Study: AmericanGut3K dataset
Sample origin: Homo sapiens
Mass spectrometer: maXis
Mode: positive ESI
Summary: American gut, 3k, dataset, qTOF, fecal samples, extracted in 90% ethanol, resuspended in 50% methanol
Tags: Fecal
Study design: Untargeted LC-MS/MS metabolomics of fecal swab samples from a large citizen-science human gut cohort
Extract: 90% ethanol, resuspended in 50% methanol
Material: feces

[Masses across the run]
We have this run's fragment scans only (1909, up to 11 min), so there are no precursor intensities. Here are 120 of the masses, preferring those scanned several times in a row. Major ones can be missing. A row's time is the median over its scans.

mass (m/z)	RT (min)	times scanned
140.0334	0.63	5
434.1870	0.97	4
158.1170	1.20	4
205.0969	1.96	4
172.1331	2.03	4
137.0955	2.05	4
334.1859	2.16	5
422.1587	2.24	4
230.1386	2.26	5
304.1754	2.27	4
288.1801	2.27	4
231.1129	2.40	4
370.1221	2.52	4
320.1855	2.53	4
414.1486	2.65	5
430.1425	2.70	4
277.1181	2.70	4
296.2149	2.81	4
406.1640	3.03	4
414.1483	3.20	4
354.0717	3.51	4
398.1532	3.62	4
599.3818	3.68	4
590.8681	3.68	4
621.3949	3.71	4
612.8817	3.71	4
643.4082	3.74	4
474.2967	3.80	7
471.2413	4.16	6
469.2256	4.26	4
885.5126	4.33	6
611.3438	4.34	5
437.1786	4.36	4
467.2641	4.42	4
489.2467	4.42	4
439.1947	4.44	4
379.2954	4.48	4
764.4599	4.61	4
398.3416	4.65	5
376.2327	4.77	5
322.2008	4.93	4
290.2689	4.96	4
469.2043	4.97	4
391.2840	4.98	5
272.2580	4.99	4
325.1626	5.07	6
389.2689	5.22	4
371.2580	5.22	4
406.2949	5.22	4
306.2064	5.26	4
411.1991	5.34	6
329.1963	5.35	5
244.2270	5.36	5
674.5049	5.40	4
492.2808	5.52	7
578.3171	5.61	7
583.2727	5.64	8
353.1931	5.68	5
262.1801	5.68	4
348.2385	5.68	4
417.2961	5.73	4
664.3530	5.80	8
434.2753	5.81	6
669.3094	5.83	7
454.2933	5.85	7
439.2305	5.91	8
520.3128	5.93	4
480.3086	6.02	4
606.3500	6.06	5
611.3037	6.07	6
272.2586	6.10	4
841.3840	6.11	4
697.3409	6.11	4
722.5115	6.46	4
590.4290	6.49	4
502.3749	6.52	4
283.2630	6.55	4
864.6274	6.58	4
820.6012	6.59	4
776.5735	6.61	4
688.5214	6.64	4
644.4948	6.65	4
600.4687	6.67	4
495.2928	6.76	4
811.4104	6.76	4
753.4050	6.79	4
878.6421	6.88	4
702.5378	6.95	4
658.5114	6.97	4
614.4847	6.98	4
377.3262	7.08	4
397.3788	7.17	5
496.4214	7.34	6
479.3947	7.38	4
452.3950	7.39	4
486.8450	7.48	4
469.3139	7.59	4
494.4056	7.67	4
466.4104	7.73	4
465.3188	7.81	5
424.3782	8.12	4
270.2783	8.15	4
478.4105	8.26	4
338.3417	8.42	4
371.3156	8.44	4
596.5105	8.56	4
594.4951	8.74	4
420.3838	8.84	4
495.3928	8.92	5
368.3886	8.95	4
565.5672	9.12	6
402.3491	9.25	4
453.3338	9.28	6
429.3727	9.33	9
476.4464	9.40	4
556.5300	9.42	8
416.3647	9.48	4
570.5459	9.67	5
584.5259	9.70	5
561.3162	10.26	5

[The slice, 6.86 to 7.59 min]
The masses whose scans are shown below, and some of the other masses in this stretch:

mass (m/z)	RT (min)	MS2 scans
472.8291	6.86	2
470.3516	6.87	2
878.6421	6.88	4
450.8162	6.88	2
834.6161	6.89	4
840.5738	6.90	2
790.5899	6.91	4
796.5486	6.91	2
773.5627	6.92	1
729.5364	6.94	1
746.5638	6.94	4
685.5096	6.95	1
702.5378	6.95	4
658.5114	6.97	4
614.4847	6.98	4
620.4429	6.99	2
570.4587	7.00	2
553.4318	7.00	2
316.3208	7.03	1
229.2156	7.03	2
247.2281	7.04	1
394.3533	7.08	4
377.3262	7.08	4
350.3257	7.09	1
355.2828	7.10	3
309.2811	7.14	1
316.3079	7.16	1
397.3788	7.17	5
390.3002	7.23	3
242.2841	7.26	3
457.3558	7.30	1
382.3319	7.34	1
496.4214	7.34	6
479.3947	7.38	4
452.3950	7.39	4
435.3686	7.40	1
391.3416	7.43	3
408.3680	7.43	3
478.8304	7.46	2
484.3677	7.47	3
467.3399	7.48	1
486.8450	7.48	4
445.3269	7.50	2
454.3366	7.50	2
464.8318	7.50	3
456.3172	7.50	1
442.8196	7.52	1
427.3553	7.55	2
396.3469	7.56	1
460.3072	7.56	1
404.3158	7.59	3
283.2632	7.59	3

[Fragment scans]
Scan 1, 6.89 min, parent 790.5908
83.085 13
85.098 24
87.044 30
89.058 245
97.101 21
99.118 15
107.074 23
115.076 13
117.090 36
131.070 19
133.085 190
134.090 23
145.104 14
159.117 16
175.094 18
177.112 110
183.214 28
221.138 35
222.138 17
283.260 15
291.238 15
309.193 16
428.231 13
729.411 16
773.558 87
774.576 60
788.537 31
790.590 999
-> Ion C39H84NO14+, likely [M+NH4]+ of C39H80O14; structure open.
Peak formulas, by exact mass: 790.590 C39H84NO14+ (precursor) | 773.558 C39H81O14+ loss of NH3 | 221.138 C10H21O5+ | 159.117 C12H15+ | 133.085 C6H13O3+ | 131.070 C6H11O3+ | 117.090 C6H13O2+ | 115.076 C6H11O2+ | 97.101 C7H13+ | 87.044 C4H7O2+ | 83.085 C6H11+
Structure candidates for C39H80O14 [M+NH4]+, most likely first: CCCCCCCCCCCCCOCCOCCOCCOCCOCCOCCOCCOCCOCCOCCOCCOCCOCCO, p=0.37 | CC(C)CCCCCCCCCCOCCOCCOCCOCCOCCOCCOCCOCCOCCOCCOCCOCCOCCO, p=0.06 | not listed, p=0.57

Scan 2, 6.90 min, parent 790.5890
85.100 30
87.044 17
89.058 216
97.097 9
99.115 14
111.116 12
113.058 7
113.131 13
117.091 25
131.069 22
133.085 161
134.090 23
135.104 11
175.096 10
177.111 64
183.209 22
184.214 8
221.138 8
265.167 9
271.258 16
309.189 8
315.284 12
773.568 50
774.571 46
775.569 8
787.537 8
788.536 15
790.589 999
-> The ion is C39H84NO14+. This scan alone may not settle the call.

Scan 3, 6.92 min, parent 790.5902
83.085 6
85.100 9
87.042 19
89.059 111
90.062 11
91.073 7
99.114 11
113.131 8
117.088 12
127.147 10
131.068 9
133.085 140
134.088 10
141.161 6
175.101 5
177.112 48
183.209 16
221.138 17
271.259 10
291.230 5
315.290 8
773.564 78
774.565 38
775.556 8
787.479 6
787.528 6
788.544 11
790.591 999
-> Ion C39H84NO14+, likely [M+NH4]+ of C39H80O14; structure open.
Peak formulas, by exact mass: 790.591 C39H84NO14+ (precursor) | 773.564 C39H81O14+ loss of NH3 | 315.290 C19H39O3+ | 221.138 C10H21O5+ | 133.085 C6H13O3+ | 127.147 C9H19+ | 89.059 C4H9O2+ | 83.085 C6H11+
Structure candidates for C39H80O14 [M+NH4]+, most likely first: CCCCCCCCCCCCCOCCOCCOCCOCCOCCOCCOCCOCCOCCOCCOCCOCCOCCO, p=0.37 | CC(C)CCCCCCCCCCOCCOCCOCCOCCOCCOCCOCCOCCOCCOCCOCCOCCOCCO, p=0.06 | not listed, p=0.57

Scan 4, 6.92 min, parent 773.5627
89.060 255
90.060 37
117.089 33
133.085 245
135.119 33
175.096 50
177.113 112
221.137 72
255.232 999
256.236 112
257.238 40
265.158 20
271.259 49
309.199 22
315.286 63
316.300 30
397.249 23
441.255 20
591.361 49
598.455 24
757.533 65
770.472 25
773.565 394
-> Elutes with scan 1, and together they fit one molecule, C39H80O14, as [M+NH4]+ there and [M+H]+ here. So this ion is probably C39H81O14+.
Peak formulas, by exact mass: 773.565 C39H81O14+ (precursor) | 757.533 C38H77O14+ loss of CH4 | 591.361 C26H55O14+ | 255.232 C16H31O2+ | 221.137 C10H21O5+ | 175.096 C8H15O4+ | 133.085 C6H13O3+ | 89.060 C4H9O2+
Structure candidates for C39H80O14 [M+H]+, most likely first: CCCCCCCCCCCCCOCCOCCOCCOCCOCCOCCOCCOCCOCCOCCOCCOCCOCCO, p=0.38 | not listed, p=0.62

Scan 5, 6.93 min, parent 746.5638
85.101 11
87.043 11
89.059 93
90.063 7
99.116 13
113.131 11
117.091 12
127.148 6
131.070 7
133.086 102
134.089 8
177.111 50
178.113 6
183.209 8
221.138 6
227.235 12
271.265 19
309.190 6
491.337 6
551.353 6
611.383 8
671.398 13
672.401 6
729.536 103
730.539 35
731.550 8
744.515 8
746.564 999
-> Ion C37H80NO13+, likely [M+NH4]+ of C37H76O13; structure open.
Peak formulas, by exact mass: 746.564 C37H80NO13+ (precursor) | 729.536 C37H77O13+ loss of NH3 | 309.190 C14H29O7+ | 227.235 C15H31O+ | 221.138 C10H21O5+ | 133.086 C6H13O3+ | 131.070 C6H11O3+ | 127.148 C9H19+ | 117.091 C6H13O2+ | 99.116 C7H15+ | 89.059 C4H9O2+ | 87.043 C4H7O2+ | 85.101 C6H13+
Structure candidates for C37H76O13 [M+NH4]+, most likely first: CCCCCCCCCCCCCOCCOCCOCCOCCOCCOCCOCCOCCOCCOCCOCCOCCO, p=0.34 | CC(C)CCCCCCCCCCOCCOCCOCCOCCOCCOCCOCCOCCOCCOCCOCCOCCO, p=0.06 | not listed, p=0.60

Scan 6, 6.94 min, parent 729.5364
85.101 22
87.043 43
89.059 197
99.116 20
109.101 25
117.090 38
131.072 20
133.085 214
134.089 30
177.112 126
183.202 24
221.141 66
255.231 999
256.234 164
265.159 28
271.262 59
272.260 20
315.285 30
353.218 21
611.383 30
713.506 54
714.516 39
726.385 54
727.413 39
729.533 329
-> Comes out with scan 5, and the two masses fit one molecule, C37H76O13, as [M+NH4]+ there and [M+H]+ here. That would make the ion C37H77O13+.
Peak formulas, by exact mass: 729.533 C37H77O13+ (precursor) | 713.506 C36H73O13+ loss of CH4 | 271.262 C17H35O2+ | 255.231 C16H31O2+ | 133.085 C6H13O3+ | 89.059 C4H9O2+ | 87.043 C4H7O2+

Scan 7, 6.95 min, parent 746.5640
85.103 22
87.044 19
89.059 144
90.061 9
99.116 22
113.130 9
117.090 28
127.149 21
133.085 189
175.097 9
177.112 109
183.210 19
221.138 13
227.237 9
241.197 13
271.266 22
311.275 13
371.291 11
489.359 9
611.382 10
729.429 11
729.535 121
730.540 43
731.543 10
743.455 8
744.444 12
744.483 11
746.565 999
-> Ion C37H80NO13+, likely [M+NH4]+ of C37H76O13; structure open.
Peak formulas, by exact mass: 746.565 C37H80NO13+ (precursor) | 729.535 C37H77O13+ loss of NH3 | 371.291 C25H39O2+ | 227.237 C15H31O+ | 221.138 C10H21O5+ | 183.210 C13H27+ | 175.097 C8H15O4+ | 133.085 C6H13O3+ | 127.149 C9H19+ | 99.116 C7H15+ | 89.059 C4H9O2+ | 87.044 C4H7O2+
Structure candidates for C37H76O13 [M+NH4]+, most likely first: CCCCCCCCCCCCCOCCOCCOCCOCCOCCOCCOCCOCCOCCOCCOCCOCCO, p=0.34 | CC(C)CCCCCCCCCCOCCOCCOCCOCCOCCOCCOCCOCCOCCOCCOCCOCCO, p=0.06 | not listed, p=0.60

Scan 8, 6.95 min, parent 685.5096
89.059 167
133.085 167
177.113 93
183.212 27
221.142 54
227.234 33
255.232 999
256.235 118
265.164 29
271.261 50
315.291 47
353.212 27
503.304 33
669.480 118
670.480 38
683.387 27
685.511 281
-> Ion C35H73O12+, likely [M+H]+ of C35H72O12; structure open.
Peak formulas, by exact mass: 685.511 C35H73O12+ (precursor) | 669.480 C34H69O12+ loss of CH4 | 255.232 C16H31O2+ | 133.085 C6H13O3+ | 89.059 C4H9O2+
Structure candidates for C35H72O12 [M+H]+, most likely first: CCCCCCCCCCCCCOCCOCCOCCOCCOCCOCCOCCOCCOCCOCCOCCO, p=0.32 | not listed, p=0.68

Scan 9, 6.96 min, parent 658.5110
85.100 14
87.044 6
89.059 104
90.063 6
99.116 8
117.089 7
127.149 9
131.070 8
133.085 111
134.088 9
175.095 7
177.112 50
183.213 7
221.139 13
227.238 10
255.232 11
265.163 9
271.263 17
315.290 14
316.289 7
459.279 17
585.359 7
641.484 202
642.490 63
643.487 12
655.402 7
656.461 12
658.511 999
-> Tentatively C13-Alcohol-10-ethoxylate, CCCCCCCCCCCCCOCCOCCOCCOCCOCCOCCOCCOCCOCCOCCO or a related isomer (C33H68O11, [M+NH4]+).
Peak formulas, by exact mass: 658.511 C33H72NO11+ (precursor) | 641.484 C33H69O11+ loss of NH3 | 459.279 C20H43O11+ | 315.290 C19H39O3+ | 271.263 C17H35O2+ | 265.163 C12H25O6+ | 255.232 C16H31O2+ | 221.139 C10H21O5+ | 133.085 C6H13O3+ | 131.070 C6H11O3+ | 127.149 C9H19+ | 89.059 C4H9O2+ | 85.100 C6H13+
Structure candidates for C33H68O11 [M+NH4]+, most likely first: C13-Alcohol-10-ethoxylate, CCCCCCCCCCCCCOCCOCCOCCOCCOCCOCCOCCOCCOCCOCCO, p=0.40 | CC(C)CCCCCCCCCCOCCOCCOCCOCCOCCOCCOCCOCCOCCOCCO, p=0.07 | not listed, p=0.53

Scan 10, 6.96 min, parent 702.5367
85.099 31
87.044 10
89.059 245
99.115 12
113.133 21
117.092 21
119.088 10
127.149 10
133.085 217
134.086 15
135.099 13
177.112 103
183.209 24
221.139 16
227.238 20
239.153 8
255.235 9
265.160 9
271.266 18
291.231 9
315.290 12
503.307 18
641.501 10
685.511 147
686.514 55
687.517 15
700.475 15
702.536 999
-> Comes out with scan 8, and the two masses fit one molecule, C35H72O12, as [M+H]+ there and [M+NH4]+ here. Tentatively CCCCCCCCCCCCCOCCOCCOCCOCCOCCOCCOCCOCCOCCOCCOCCO or a related isomer (C35H72O12, [M+NH4]+).
Peak formulas, by exact mass: 702.536 C35H76NO12+ (precursor) | 685.511 C35H73O12+ loss of NH3 | 503.307 C22H47O12+ | 315.290 C19H39O3+ | 227.238 C15H31O+ | 221.139 C10H21O5+ | 183.209 C13H27+ | 133.085 C6H13O3+ | 117.092 C6H13O2+ | 113.133 C8H17+ | 89.059 C4H9O2+ | 87.044 C4H7O2+
Structure candidates for C35H72O12 [M+NH4]+, most likely first: CCCCCCCCCCCCCOCCOCCOCCOCCOCCOCCOCCOCCOCCOCCOCCO, p=0.41 | CC(C)CCCCCCCCCCOCCOCCOCCOCCOCCOCCOCCOCCOCCOCCOCCO, p=0.07 | not listed, p=0.52

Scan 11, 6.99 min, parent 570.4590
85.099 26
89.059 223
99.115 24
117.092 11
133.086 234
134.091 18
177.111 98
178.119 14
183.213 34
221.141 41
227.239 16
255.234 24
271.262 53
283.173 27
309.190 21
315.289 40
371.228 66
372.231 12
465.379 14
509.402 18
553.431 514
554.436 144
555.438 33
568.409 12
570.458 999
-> Ion C29H64NO9+, likely [M+NH4]+ of C29H60O9; structure open.
Peak formulas, by exact mass: 570.458 C29H64NO9+ (precursor) | 553.431 C29H61O9+ loss of NH3 | 371.228 C16H35O9+ | 309.190 C14H29O7+ | 271.262 C17H35O2+ | 133.086 C6H13O3+ | 89.059 C4H9O2+
Structure candidates for C29H60O9 [M+NH4]+, most likely first: CCCCCCCCCCCCCOCCOCCOCCOCCOCCOCCOCCOCCO, p=0.33 | CC(C)CCCCCCCCCCOCCOCCOCCOCCOCCOCCOCCOCCO, p=0.07 | not listed, p=0.60

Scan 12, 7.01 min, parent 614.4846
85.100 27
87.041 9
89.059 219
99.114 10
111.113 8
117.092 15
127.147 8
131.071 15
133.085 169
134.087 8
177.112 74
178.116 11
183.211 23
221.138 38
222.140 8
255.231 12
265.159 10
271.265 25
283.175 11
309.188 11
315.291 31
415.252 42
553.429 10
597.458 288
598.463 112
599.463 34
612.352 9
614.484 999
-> Tentatively CCCCCCCCCCCCCOCCOCCOCCOCCOCCOCCOCCOCCOCCO or a related isomer (C31H64O10, [M+NH4]+).
Peak formulas, by exact mass: 614.484 C31H68NO10+ (precursor) | 597.458 C31H65O10+ loss of NH3 | 415.252 C18H39O10+ | 315.291 C22H37N+• | 255.231 C16H31O2+ | 221.138 C10H21O5+ | 183.211 C13H27+ | 133.085 C6H13O3+ | 131.071 C6H11O3+ | 117.092 C6H13O2+ | 89.059 C4H9O2+ | 85.100 C6H13+
Structure candidates for C31H64O10 [M+NH4]+, most likely first: CCCCCCCCCCCCCOCCOCCOCCOCCOCCOCCOCCOCCOCCO, p=0.37 | CC(C)CCCCCCCCCCOCCOCCOCCOCCOCCOCCOCCOCCOCCO, p=0.06 | CCCCCCCCCCC(C)COCCOCCOCCOCCOCCOCCOCCOCCOCCO, p=0.04 | not listed, p=0.53

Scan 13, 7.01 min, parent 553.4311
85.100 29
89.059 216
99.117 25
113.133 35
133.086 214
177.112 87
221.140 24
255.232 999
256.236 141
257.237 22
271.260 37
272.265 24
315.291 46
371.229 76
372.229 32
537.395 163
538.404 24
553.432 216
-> Elutes with scan 11, and together they fit one molecule, C29H60O9, as [M+NH4]+ there and [M+H]+ here. So this ion is probably C29H61O9+.
Peak formulas, by exact mass: 553.432 C29H61O9+ (precursor) | 255.232 C16H31O2+ | 133.086 C6H13O3+ | 89.059 C4H9O2+
Structure candidates for C29H60O9 [M+H]+, most likely first: CCCCCCCCCCCCCOCCOCCOCCOCCOCCOCCOCCOCCO, p=0.32 | CC(C)CCCCCCCCCCOCCOCCOCCOCCOCCOCCOCCOCCO, p=0.04 | not listed, p=0.64

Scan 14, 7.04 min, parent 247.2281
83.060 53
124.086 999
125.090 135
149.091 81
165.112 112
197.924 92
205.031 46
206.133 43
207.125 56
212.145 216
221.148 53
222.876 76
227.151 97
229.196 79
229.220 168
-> Unassigned.

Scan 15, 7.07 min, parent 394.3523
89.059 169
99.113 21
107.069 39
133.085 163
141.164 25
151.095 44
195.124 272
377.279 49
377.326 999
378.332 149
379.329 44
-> Ion C21H48NO5+, likely [M+NH4]+ of C21H44O5; structure open. Likely class: Organooxygen compounds.
Peak formulas, by exact mass: 377.326 C21H45O5+ loss of NH3 | 151.095 C6H15O4+
Structure candidates for C21H44O5 [M+NH4]+, most likely first: 2-[2-[2-(2-tridecoxyethoxy)ethoxy]ethoxy]ethanol, CCCCCCCCCCCCCOCCOCCOCCOCCO, p=0.25 | 2-[2-[2-[2-(11-methyldodecoxy)ethoxy]ethoxy]ethoxy]ethanol, CC(C)CCCCCCCCCCOCCOCCOCCOCCO, p=0.03 | not listed, p=0.72

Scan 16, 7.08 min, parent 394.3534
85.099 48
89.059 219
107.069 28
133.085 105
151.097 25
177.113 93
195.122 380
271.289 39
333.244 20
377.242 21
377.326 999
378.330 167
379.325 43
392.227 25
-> Ion C21H48NO5+, likely [M+NH4]+ of C21H44O5; structure open. Likely class: Organooxygen compounds.
Peak formulas, by exact mass: 377.326 C21H45O5+ loss of NH3 | 195.122 C8H19O5+
Structure candidates for C21H44O5 [M+NH4]+, most likely first: 2-[2-[2-(2-tridecoxyethoxy)ethoxy]ethoxy]ethanol, CCCCCCCCCCCCCOCCOCCOCCOCCO, p=0.25 | 2-[2-[2-[2-(11-methyldodecoxy)ethoxy]ethoxy]ethoxy]ethanol, CC(C)CCCCCCCCCCOCCOCCOCCOCCO, p=0.03 | not listed, p=0.72

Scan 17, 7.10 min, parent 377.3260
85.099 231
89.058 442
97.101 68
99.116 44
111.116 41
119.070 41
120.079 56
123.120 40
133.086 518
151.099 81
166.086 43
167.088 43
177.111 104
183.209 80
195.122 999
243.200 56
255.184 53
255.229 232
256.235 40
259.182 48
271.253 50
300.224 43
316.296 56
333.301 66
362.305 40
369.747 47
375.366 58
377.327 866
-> Appears at about the same time as scan 15, and together they fit one molecule, C21H44O5, as [M+NH4]+ there and [M+H]+ here. Tentatively 2-[2-[2-(2-tridecoxyethoxy)ethoxy]ethoxy]ethanol, CCCCCCCCCCCCCOCCOCCOCCOCCO or a related isomer (C21H44O5, [M+H]+). This scan alone may not settle the call.
Peak formulas, by exact mass: 377.327 C21H45O5+ (precursor) | 333.301 C19H41O4+ loss of C2H4O | 195.122 C8H19O5+ | 183.209 C13H27+ | 119.070 C5H11O3+ | 111.116 C8H15+ | 99.116 C7H15+ | 97.101 C7H13+

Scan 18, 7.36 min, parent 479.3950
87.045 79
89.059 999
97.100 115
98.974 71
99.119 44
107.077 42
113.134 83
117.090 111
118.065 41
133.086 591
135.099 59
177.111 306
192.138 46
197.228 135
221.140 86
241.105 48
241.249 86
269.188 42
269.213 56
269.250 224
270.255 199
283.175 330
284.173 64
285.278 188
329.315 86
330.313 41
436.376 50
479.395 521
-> Ion C26H55O7+, likely [M+H]+ of C26H54O7; structure open.
Peak formulas, by exact mass: 479.395 C26H55O7+ (precursor) | 285.278 C18H37O2+ | 283.175 C12H27O7+ | 117.090 C6H13O2+ | 87.045 C4H7O2+
Structure candidates for C26H54O7 [M+H]+, most likely first: 3,6,9,12,15,18-Hexaoxadotriacontan-1-ol, CCCCCCCCCCCCCCOCCOCCOCCOCCOCCOCCO, p=0.47 | not listed, p=0.53

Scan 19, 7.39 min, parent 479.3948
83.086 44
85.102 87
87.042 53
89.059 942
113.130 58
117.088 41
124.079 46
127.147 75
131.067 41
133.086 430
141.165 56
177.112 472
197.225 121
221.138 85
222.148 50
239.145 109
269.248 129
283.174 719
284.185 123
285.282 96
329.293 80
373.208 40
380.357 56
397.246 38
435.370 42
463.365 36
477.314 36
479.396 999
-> Ion C26H55O7+, likely [M+H]+ of C26H54O7; structure open.
Peak formulas, by exact mass: 479.396 C26H55O7+ (precursor) | 435.370 C24H51O6+ loss of C2H4O | 283.174 C12H27O7+ | 127.147 C9H19+ | 85.102 C6H13+ | 83.086 C6H11+
Structure candidates for C26H54O7 [M+H]+, most likely first: 3,6,9,12,15,18-Hexaoxadotriacontan-1-ol, CCCCCCCCCCCCCCOCCOCCOCCOCCOCCOCCO, p=0.47 | not listed, p=0.53

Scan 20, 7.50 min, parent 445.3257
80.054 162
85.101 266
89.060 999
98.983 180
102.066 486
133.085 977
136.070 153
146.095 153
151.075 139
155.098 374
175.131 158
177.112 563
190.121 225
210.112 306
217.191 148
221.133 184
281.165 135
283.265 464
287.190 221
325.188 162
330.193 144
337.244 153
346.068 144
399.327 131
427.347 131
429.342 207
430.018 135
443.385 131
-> Fragments with one fitting formula: 102.066 C3H8N3O+, 89.060 C4H9O2+, 85.101 C6H13+. Commonly read as 89.060 (polyethylene glycol unit), though other structures fit.

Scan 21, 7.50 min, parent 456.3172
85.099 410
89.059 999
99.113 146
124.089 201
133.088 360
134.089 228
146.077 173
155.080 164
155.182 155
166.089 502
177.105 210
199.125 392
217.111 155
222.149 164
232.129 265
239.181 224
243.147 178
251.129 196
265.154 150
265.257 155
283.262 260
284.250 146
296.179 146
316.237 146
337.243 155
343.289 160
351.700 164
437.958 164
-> Fragments with one fitting formula: 89.059 C4H9O2+. Commonly read as 89.059 (polyethylene glycol unit), though other structures fit.

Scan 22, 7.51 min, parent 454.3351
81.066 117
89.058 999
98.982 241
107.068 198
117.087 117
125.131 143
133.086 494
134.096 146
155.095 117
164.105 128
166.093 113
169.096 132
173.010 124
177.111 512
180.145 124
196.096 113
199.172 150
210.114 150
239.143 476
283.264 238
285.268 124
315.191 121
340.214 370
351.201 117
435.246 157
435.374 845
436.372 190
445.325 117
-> Fragments with one fitting formula: 134.096 C9H12N+.

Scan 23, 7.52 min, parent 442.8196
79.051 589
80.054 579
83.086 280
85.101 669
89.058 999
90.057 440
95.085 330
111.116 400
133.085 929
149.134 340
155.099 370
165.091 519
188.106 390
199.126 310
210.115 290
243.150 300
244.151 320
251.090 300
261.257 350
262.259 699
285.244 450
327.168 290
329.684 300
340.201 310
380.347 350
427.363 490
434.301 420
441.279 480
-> Fragments with one fitting formula: 111.116 C8H15+, 95.085 C7H11+, 85.101 C6H13+, 83.086 C6H11+.

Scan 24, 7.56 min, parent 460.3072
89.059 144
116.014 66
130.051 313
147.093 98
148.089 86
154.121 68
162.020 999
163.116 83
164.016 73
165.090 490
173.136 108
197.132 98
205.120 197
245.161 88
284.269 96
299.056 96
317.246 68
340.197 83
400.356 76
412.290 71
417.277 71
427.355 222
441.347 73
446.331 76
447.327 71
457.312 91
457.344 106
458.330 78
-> Fragments with one fitting formula: 89.059 C4H9O2+.

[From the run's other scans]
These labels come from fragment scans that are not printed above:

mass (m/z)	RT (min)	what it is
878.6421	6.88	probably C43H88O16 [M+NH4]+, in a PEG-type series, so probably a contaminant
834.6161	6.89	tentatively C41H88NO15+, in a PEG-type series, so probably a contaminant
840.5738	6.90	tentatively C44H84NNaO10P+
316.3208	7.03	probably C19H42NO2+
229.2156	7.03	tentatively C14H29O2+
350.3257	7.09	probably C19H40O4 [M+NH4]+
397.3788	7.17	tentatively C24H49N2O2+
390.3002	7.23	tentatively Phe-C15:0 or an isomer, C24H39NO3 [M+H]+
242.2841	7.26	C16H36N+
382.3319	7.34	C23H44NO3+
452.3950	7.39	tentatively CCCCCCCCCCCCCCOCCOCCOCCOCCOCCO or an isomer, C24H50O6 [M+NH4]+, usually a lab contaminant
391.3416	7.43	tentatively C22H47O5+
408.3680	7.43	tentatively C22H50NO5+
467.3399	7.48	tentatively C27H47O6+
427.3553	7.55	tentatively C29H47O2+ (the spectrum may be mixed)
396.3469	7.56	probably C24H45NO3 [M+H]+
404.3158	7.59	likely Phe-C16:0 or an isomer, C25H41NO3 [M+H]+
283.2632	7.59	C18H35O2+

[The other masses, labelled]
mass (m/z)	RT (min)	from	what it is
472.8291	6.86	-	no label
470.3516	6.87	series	probably an ethoxylated polymer, in a series with steps of C2H4O
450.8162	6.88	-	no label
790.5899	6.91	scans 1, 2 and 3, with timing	probably [M+NH4]+ of the molecule that gives 773.5627 (C39H80O14)
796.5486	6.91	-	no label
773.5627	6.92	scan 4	probably C39H80O14 [M+H]+
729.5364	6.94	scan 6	probably C37H76O13 [M+H]+
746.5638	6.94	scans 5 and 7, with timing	probably [M+NH4]+ of the molecule that gives 729.5364 (C37H76O13)
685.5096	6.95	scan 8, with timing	probably [M+H]+ of the molecule that gives 702.5378 (C35H72O12), usually a lab contaminant
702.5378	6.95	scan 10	tentatively CCCCCCCCCCCCCOCCOCCOCCOCCOCCOCCOCCOCCOCCOCCOCCO or an isomer, C35H72O12 [M+NH4]+, usually a lab contaminant
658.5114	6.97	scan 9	tentatively C13-Alcohol-10-ethoxylate or an isomer, C33H68O11 [M+NH4]+, usually a lab contaminant
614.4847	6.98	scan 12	tentatively CCCCCCCCCCCCCOCCOCCOCCOCCOCCOCCOCCOCCOCCO or an isomer, C31H64O10 [M+NH4]+, usually a lab contaminant
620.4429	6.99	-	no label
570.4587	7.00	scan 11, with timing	probably [M+NH4]+ of the molecule that gives 553.4318 (C29H60O9)
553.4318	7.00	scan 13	probably C29H60O9 [M+H]+
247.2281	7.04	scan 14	no label
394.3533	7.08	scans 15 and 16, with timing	probably [M+NH4]+ of the molecule that gives 377.3262 (C21H44O5), usually a lab contaminant
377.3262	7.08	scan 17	tentatively 2-[2-[2-(2-tridecoxyethoxy)ethoxy]ethoxy]ethanol or an isomer, C21H44O5 [M+H]+, usually a lab contaminant
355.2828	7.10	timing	probably [M+Na]+ of the molecule that gives 350.3257 (C19H40O4)
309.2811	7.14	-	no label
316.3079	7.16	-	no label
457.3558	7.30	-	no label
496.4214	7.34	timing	probably [M+NH4]+ of the molecule that gives 479.3947 (C26H54O7)
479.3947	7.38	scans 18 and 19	probably C26H54O7 [M+H]+
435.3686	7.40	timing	probably [M+H]+ of the molecule that gives 452.3950 (tentatively CCCCCCCCCCCCCCOCCOCCOCCOCCOCCO or an isomer), usually a lab contaminant
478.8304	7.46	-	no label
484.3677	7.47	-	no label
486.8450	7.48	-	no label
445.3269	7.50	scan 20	no label
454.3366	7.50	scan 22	no label
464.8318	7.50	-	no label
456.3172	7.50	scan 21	no label
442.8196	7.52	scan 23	no label
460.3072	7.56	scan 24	no label

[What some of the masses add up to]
- At 6.92 min, 2 masses probably come from one molecule, C39H80O14: 773.5627 [M+H]+ and 790.5899 [M+NH4]+.
- At 6.94 min, 2 masses probably come from one molecule, C37H76O13: 729.5364 [M+H]+ and 746.5638 [M+NH4]+.
- At 6.95 min, 2 masses probably come from one molecule, tentatively CCCCCCCCCCCCCOCCOCCOCCOCCOCCOCCOCCOCCOCCOCCOCCO or an isomer (C35H72O12), usually a lab contaminant: 702.5378 [M+NH4]+ and 685.5096 [M+H]+.
- At 7.00 min, 2 masses probably come from one molecule, C29H60O9: 553.4318 [M+H]+ and 570.4587 [M+NH4]+.
- At 7.08 min, 2 masses probably come from one molecule, tentatively 2-[2-[2-(2-tridecoxyethoxy)ethoxy]ethoxy]ethanol or an isomer (C21H44O5), usually a lab contaminant: 377.3262 [M+H]+ and 394.3533 [M+NH4]+.
- At 7.09 min, 2 masses probably come from one molecule, C19H40O4: 350.3257 [M+NH4]+ and 355.2828 [M+Na]+.
- At 7.38 min, 2 masses probably come from one molecule, C26H54O7: 479.3947 [M+H]+ and 496.4214 [M+NH4]+.
- At 7.39 min, 2 masses probably come from one molecule, tentatively CCCCCCCCCCCCCCOCCOCCOCCOCCOCCO or an isomer (C24H50O6), usually a lab contaminant: 452.3950 [M+NH4]+ and 435.3686 [M+H]+.